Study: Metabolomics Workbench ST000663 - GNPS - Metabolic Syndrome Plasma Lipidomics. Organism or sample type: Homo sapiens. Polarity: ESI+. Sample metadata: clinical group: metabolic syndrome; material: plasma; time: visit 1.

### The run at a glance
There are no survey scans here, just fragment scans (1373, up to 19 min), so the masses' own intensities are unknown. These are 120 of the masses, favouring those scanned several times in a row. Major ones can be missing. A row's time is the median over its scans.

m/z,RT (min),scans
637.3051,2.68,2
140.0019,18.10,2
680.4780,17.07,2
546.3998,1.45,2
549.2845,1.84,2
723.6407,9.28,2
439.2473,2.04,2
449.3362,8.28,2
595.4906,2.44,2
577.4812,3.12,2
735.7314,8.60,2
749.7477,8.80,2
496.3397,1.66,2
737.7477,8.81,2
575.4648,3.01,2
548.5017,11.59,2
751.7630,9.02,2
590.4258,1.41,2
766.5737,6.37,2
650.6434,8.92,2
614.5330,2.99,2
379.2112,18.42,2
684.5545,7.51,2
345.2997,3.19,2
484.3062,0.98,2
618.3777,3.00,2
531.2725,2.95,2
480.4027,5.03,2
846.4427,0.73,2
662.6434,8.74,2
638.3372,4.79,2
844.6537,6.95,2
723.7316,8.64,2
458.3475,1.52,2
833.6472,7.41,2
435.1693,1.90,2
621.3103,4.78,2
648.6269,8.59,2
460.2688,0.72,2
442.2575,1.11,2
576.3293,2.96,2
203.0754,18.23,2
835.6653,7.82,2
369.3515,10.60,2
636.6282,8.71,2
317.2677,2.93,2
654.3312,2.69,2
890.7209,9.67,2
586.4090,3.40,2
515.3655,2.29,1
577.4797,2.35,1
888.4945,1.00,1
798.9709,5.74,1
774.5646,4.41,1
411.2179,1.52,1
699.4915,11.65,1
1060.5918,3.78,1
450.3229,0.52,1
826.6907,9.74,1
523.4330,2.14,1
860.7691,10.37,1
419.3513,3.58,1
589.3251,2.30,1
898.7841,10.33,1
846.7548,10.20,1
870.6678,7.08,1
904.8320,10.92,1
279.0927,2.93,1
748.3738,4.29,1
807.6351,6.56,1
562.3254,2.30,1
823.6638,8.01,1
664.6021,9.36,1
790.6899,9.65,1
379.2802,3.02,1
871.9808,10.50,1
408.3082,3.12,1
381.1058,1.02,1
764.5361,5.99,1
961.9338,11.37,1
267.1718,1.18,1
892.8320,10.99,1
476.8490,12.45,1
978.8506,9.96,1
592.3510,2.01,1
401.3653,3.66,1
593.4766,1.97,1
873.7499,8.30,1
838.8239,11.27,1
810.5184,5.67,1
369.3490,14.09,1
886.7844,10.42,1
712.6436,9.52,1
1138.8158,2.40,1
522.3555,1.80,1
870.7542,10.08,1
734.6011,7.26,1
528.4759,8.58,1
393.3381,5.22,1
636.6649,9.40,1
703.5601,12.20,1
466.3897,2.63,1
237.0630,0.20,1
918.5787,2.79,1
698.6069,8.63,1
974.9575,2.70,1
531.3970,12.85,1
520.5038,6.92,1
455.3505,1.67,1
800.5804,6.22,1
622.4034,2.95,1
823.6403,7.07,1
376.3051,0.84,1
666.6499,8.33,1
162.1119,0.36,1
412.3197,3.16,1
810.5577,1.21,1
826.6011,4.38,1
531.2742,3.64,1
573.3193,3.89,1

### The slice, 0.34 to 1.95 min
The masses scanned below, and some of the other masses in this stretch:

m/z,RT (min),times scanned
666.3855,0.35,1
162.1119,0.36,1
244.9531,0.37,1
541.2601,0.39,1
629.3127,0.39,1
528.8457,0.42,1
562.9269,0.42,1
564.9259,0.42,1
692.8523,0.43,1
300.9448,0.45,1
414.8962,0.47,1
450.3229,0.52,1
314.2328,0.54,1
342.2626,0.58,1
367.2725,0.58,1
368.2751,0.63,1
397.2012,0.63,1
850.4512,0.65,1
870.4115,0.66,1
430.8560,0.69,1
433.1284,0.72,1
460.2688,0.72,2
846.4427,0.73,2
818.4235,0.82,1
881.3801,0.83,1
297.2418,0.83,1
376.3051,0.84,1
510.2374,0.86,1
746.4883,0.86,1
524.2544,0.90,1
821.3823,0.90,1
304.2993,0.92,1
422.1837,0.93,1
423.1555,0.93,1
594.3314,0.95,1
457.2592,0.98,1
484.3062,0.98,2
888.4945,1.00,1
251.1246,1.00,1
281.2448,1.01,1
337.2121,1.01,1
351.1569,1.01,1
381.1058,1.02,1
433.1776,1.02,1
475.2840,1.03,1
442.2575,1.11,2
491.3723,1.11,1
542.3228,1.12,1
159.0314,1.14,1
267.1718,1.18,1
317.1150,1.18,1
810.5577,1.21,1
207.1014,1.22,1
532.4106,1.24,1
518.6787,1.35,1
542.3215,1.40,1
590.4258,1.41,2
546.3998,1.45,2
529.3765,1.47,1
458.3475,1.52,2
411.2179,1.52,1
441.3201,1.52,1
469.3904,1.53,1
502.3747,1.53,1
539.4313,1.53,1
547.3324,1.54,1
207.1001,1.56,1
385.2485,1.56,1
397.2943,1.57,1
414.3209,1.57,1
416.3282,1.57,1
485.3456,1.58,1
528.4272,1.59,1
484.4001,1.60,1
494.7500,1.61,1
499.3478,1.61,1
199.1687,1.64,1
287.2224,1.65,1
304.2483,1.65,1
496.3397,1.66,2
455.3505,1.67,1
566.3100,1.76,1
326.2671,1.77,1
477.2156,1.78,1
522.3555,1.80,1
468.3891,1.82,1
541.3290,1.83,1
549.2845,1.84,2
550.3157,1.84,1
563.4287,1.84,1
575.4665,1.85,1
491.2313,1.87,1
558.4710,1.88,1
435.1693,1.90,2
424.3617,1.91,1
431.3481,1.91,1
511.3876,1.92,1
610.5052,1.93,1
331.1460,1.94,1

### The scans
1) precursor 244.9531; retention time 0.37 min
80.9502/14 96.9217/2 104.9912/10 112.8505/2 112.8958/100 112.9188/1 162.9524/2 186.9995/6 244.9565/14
Reads as inorganic or metal-containing ion.

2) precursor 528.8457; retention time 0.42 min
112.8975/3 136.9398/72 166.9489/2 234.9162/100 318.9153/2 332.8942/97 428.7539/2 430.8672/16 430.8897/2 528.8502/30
Reads as inorganic or metal-containing ion.

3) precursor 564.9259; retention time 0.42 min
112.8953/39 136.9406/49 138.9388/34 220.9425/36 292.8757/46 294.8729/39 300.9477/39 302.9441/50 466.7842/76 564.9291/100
Reads as inorganic or metal-containing ion.

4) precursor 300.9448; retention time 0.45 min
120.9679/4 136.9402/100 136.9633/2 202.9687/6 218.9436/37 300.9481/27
Reads as inorganic or metal-containing ion.

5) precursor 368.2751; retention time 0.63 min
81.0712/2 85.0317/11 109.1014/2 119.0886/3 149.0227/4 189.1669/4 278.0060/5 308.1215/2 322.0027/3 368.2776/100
Small ions: 109.1014 C8H13+, 81.0712 C6H9+.

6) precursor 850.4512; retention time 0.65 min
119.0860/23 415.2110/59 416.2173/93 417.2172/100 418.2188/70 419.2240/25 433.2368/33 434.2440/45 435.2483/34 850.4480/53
Small ions: 119.0860 C9H11+.

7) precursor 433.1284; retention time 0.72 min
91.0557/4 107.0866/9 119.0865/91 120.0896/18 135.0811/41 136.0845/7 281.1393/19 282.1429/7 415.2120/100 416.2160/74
Small ions: 135.0811 C9H11O+, 119.0865 C9H11+, 107.0866 C8H11+.

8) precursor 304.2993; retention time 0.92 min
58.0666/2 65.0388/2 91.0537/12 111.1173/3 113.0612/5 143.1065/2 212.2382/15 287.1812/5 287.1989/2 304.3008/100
[M]+ of C21H38N; probably Benzododecinium, CCCCCCCCCCCC[N+](C)(C)Cc1ccccc1 or a near isomer. Class: Benzene and substituted derivatives. This scan alone may not settle the call.
Peaks:
- 65.0388: C5H5+
- 91.0537: C7H7+
- 111.1173: C8H15+
- 212.2382: C14H30N+ (loss of C7H8)
- 304.3008: precursor

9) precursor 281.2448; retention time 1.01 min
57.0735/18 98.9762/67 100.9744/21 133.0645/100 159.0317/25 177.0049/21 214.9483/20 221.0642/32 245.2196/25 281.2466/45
Tentative composition C18H33O2+. This scan alone may not settle the call.

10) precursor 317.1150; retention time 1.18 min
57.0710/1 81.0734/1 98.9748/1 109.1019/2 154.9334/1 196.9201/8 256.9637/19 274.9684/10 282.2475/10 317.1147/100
Tentative composition C14H22O6P+. May be an in-source fragment.

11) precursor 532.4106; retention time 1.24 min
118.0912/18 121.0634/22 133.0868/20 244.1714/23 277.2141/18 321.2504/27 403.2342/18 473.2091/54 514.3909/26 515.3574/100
Small ions: 133.0868 C6H13O3+. Often a marker: 133.0868 (polyethylene glycol unit); isomers are possible.

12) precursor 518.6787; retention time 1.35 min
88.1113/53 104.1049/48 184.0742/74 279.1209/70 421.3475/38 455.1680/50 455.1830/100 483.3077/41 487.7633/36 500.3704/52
Small ions: 88.1113 C5H14N+.

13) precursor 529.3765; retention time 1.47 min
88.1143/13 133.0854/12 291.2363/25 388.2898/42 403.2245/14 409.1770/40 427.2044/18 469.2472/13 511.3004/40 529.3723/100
Tentative composition C29H53O8+. Another ion of the same compound would help confirm this.

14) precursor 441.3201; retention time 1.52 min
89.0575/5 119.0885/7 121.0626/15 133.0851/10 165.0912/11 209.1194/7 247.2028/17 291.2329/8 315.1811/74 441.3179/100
Ion C25H45O6+, likely [M+H]+ of C25H44O6; structure open. This scan alone may not settle the call.
Peaks:
- 165.0912: C10H13O2+
- 291.2329: C19H31O2+
- 315.1811: C16H27O6+
- 441.3179: precursor
Ranked candidates for C25H44O6 [M+H]+:
- CCCCCCC(C)(C)c1ccc(OCCOCCOCCOCCOCCO)cc1: 0.21
- CCCCCCCCCc1ccc(OCCOCCOCCOCCOCCO)cc1: 0.20
- not listed: 0.59

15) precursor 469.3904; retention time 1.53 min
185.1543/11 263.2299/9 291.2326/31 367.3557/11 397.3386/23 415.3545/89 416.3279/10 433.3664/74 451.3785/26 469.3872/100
Ion C28H53O5+, likely [M+H]+ of C28H52O5; structure open.
Peaks:
- 185.1543: C11H21O2+
- 367.3557: C24H47O2+
- 415.3545: C28H47O2+ (loss of 3 H2O)
- 433.3664: C28H49O3+ (loss of 2 H2O)
- 451.3785: C28H51O4+ (loss of H2O)
- 469.3872: precursor

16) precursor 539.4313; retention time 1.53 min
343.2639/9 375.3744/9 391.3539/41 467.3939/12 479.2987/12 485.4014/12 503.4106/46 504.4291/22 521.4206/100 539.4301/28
Precursor loses H2O to 521.4206, 2 H2O to 503.4106, 3 H2O to 485.4014.

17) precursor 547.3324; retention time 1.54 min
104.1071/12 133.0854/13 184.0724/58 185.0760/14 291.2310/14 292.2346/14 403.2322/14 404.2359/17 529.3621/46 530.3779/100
Small ions: 104.1071 C5H14NO+.

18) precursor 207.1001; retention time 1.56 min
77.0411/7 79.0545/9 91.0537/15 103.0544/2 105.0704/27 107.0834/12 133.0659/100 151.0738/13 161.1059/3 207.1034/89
Tentative composition C12H15O3+. This scan alone may not settle the call.
Peaks:
- 79.0545: C6H7+
- 91.0537: C7H7+
- 105.0704: C8H9+
- 133.0659: C9H9O+ (loss of C3H6O2)
- 207.1034: precursor

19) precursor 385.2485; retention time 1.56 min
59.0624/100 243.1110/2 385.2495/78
Tentative composition C20H37N2O3S+. This scan alone may not settle the call. Much of the strong signal is not assigned to this ion.

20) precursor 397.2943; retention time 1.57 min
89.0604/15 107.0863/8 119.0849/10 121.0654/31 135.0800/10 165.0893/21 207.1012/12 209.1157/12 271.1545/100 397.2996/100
Small ions: 121.0654 C8H9O+, 107.0863 C8H11+, 89.0604 C4H9O2+.

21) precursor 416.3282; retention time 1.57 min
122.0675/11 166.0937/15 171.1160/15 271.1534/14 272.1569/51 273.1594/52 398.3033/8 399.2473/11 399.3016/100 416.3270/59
Tentative composition C23H44NO5+. What was isolated is the M+2 isotope of that ion.

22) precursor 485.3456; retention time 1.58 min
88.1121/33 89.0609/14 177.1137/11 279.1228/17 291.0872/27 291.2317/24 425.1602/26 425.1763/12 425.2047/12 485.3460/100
Tentative composition C27H49O7+. This scan alone may not settle the call.

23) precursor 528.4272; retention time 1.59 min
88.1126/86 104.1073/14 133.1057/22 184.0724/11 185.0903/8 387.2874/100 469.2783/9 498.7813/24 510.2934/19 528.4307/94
Small ions: 104.1073 C5H14NO+, 88.1126 C5H14N+.

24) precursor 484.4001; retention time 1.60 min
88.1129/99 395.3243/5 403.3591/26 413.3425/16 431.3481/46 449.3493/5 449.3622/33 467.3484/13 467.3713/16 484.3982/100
Tentative composition C28H54NO5+. This scan alone may not settle the call.
Peaks:
- 88.1129: C5H14N+
- 403.3591: C27H47O2+
- 413.3425: C28H45O2+
- 449.3622: C28H49O4+ (loss of H2O + NH3)
- 467.3713: C28H51O5+ (loss of NH3)
- 484.3982: precursor

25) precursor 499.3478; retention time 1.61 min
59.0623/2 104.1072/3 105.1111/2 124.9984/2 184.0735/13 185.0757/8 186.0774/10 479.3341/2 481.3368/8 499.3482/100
Precursor loses H2O to 481.3368. Small ions: 104.1072 C5H14NO+. Often a marker: 104.1072 (choline); isomers are possible. Tentative formulas, best first: C23H52N2O7P+, score 0.16.

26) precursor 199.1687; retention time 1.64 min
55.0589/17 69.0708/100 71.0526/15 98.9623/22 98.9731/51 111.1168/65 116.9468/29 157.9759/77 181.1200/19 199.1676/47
Tentative composition C12H23O2+. This spectrum alone may not be enough to confirm it.

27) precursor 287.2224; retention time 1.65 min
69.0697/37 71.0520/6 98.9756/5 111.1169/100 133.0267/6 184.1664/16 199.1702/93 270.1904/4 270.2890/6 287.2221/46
[M+H]+ of C16H30O4, probably 2,2,4-Trimethyl-1,3-pentadienol diisobutyrate, CC(C)C(=O)OCC(C)(C)C(OC(=O)C(C)C)C(C)C.
Peaks:
- 69.0697: C5H9+
- 111.1169: C8H15+
- 199.1702: C12H23O2+ (loss of C4H8O2)
- 287.2221: precursor
Ranked candidates for C16H30O4 [M+H]+:
- 2,2,4-Trimethyl-1,3-pentadienol diisobutyrate, CC(C)C(=O)OCC(C)(C)C(OC(=O)C(C)C)C(C)C: 0.87
- not listed: 0.13

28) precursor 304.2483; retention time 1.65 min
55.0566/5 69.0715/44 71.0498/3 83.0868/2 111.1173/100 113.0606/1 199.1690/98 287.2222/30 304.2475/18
Appears at about the same time as scan 27, and the two masses fit one molecule, C16H30O4, as [M+H]+ there and [M+NH4]+ here. [M+NH4]+ of C16H30O4, probably 2,2,4-Trimethyl-1,3-pentadienol diisobutyrate, CC(C)C(=O)OCC(C)(C)C(OC(=O)C(C)C)C(C)C. Class: Carboxylic acids and derivatives.
Peaks:
- 111.1173: C8H15+
- 199.1690: C12H23O2+
- 287.2222: C16H31O4+ (loss of NH3)
- 304.2475: precursor
Ranked candidates for C16H30O4 [M+NH4]+:
- 2,2,4-Trimethyl-1,3-pentadienol diisobutyrate, CC(C)C(=O)OCC(C)(C)C(OC(=O)C(C)C)C(C)C: 0.89
- not listed: 0.11

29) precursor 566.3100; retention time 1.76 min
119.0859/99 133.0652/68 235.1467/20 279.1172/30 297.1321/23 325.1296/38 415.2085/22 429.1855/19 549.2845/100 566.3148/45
Precursor loses NH3 to 549.2845. Small ions: 119.0859 C9H11+. Tentative formulas, best first: C31H45NNaO7+, score 0.16; C34H42F2NO4+, score 0.13.

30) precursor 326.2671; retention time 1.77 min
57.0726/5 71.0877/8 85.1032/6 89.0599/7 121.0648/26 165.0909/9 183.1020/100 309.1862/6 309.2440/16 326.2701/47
Tentative composition C19H36NO3+.
Peaks:
- 121.0648: C8H9O+
- 165.0909: C10H13O2+
- 183.1020: C10H15O3+
- 309.2440: C19H33O3+ (loss of NH3)
- 326.2701: precursor
Ranked candidates for C19H32O3 [M+NH4]+:
- 2-[2-[4-(2-methyloctan-2-yl)phenoxy]ethoxy]ethanol, CCCCCCC(C)(C)c1ccc(OCCOCCO)cc1: 0.27
- not listed: 0.73

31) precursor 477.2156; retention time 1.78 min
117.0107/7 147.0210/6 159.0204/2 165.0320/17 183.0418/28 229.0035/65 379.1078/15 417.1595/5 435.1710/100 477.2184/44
Tentative composition C22H39O7P2+.
Peaks:
- 147.0210: C5H8O3P+
- 165.0320: C5H10O4P+
- 379.1078: C15H25O7P2+ (loss of C7H14)
- 417.1595: C19H31O6P2+ (loss of C3H8O)
- 435.1710: C19H33O7P2+ (loss of C3H6)
- 477.2184: precursor

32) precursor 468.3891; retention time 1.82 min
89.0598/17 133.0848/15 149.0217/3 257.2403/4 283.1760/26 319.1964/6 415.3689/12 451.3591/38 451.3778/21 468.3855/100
Small ions: 89.0598 C4H9O2+. Often a marker: 89.0598 (polyethylene glycol unit); isomers are possible.

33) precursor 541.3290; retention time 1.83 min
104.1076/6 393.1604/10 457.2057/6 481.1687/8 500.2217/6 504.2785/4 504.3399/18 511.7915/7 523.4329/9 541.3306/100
Small ions: 104.1076 C5H14NO+. Often a marker: 104.1076 (choline); isomers are possible.

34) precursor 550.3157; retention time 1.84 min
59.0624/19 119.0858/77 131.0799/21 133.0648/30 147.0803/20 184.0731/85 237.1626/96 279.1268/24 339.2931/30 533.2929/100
Precursor loses NH3 to 533.2929. Small ions: 119.0858 C9H11+.

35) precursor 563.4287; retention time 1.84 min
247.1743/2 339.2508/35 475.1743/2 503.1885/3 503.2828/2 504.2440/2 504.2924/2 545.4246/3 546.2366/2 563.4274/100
Tentative composition C32H60NaO6+. Another ion of the same compound would help confirm this.

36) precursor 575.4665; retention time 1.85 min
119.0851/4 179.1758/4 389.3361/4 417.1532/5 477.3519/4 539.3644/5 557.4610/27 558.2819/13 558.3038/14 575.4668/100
Tentative composition C36H63O5+.

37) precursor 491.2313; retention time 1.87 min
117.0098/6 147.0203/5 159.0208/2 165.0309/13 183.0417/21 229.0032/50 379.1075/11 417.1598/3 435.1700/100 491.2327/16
Tentative composition C23H41O7P2+.
Peaks:
- 147.0203: C5H8O3P+
- 165.0309: C5H10O4P+
- 229.0032: C5H11O6P2+
- 379.1075: C15H25O7P2+
- 435.1700: C19H33O7P2+ (loss of C4H8)
- 491.2327: precursor

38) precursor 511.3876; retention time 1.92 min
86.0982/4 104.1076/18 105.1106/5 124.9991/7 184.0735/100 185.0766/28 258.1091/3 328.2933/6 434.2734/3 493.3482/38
Ion C25H56N2O6P+, likely [M+NH4]+ of C25H52NO6P; structure open.
Peaks:
- 104.1076: C5H14NO+
- 184.0735: C5H15NO4P+

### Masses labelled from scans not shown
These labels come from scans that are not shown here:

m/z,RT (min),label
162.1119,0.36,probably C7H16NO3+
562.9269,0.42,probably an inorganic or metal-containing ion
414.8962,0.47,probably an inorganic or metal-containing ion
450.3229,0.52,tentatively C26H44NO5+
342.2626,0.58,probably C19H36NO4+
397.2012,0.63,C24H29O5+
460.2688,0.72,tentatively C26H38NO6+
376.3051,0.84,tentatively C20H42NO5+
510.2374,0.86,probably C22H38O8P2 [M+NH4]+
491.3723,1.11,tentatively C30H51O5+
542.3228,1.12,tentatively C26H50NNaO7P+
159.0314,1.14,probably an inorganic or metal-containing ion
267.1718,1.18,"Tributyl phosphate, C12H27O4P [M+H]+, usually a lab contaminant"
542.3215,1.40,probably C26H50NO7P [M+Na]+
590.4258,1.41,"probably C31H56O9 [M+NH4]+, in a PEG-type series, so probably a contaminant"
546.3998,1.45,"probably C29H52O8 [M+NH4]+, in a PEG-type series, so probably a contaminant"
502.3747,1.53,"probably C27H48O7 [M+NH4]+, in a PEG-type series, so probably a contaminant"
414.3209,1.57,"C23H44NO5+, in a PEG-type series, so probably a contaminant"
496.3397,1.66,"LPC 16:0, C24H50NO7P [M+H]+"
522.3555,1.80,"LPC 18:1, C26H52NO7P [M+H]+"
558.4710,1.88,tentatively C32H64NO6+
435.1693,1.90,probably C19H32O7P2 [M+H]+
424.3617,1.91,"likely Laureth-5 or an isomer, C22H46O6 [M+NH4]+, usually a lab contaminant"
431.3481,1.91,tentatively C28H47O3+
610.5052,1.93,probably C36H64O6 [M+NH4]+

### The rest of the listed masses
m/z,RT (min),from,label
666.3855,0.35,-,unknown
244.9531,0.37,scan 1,probably an inorganic or metal-containing ion
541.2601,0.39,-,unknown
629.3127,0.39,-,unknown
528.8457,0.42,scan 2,probably an inorganic or metal-containing ion
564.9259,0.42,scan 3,probably an inorganic or metal-containing ion
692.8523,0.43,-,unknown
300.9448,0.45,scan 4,probably an inorganic or metal-containing ion
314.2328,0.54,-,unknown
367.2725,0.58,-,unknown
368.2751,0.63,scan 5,unknown
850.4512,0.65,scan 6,unknown
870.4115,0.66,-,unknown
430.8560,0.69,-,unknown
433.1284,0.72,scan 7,unknown
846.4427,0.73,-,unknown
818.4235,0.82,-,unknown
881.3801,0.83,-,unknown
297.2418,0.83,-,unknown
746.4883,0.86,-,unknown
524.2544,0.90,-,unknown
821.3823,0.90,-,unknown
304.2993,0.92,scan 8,"likely Benzododecinium or an isomer, C21H38N [M]+, usually a lab contaminant"
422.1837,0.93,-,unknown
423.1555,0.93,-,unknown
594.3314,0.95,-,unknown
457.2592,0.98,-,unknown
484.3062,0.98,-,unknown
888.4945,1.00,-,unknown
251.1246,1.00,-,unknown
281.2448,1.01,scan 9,tentatively C18H33O2+
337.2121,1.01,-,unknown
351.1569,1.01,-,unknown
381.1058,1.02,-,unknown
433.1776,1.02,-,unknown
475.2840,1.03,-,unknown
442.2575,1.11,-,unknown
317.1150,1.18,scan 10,tentatively C14H22O6P+
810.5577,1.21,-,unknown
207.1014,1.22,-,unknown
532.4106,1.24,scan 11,unknown
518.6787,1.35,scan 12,unknown
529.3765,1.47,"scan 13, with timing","probably [M+H]+ of the molecule that gives 546.3998 (C29H52O8), in a PEG-type series, so probably a contaminant"
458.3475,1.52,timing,probably [M+NH4]+ of the molecule that gives 441.3201 (C25H44O6)
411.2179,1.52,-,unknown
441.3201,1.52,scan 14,probably C25H44O6 [M+H]+
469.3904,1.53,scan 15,probably C28H52O5 [M+H]+
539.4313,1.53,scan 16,unknown
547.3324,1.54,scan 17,unknown
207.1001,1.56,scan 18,tentatively C12H15O3+
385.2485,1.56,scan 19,tentatively C20H37N2O3S+ (the spectrum may be mixed)
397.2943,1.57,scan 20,unknown
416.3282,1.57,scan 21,perhaps an isotope peak of C23H44NO5+
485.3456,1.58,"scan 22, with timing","probably [M+H]+ of the molecule that gives 502.3747 (C27H48O7), in a PEG-type series, so probably a contaminant"
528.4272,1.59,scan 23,unknown
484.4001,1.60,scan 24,tentatively C28H54NO5+
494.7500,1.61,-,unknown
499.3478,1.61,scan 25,unknown
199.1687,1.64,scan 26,tentatively C12H23O2+
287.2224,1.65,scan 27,"likely 2,2,4-Trimethyl-1,3-pentadienol diisobutyrate, C16H30O4 [M+H]+, usually a lab contaminant"
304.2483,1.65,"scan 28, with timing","probably [M+NH4]+ of the molecule that gives 287.2224 (C16H30O4), usually a lab contaminant"
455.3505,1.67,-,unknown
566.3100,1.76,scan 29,unknown
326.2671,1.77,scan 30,"tentatively C19H36NO3+, in a PEG-type series, so probably a contaminant"
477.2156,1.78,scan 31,tentatively C22H39O7P2+
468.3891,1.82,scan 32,unknown
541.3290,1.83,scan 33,unknown
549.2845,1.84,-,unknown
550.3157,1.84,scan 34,unknown
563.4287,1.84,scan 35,tentatively C32H60NaO6+
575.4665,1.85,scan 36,tentatively C36H63O5+
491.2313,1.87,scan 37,tentatively C23H41O7P2+
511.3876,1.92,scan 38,probably C25H52NO6P [M+NH4]+
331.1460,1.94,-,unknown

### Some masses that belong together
- At 1.45 min, 2 masses probably come from one molecule, C29H52O8, in a PEG-type series, so probably a contaminant: 546.3998 [M+NH4]+ and 529.3765 [M+H]+.
- At 1.52 min, 2 masses probably come from one molecule, C25H44O6: 441.3201 [M+H]+ and 458.3475 [M+NH4]+.
- At 1.53 min, 2 masses probably come from one molecule, C27H48O7, in a PEG-type series, so probably a contaminant: 502.3747 [M+NH4]+ and 485.3456 [M+H]+.
- At 1.65 min, 2 masses probably come from one molecule, likely 2,2,4-Trimethyl-1,3-pentadienol diisobutyrate (C16H30O4), usually a lab contaminant: 287.2224 [M+H]+ and 304.2483 [M+NH4]+.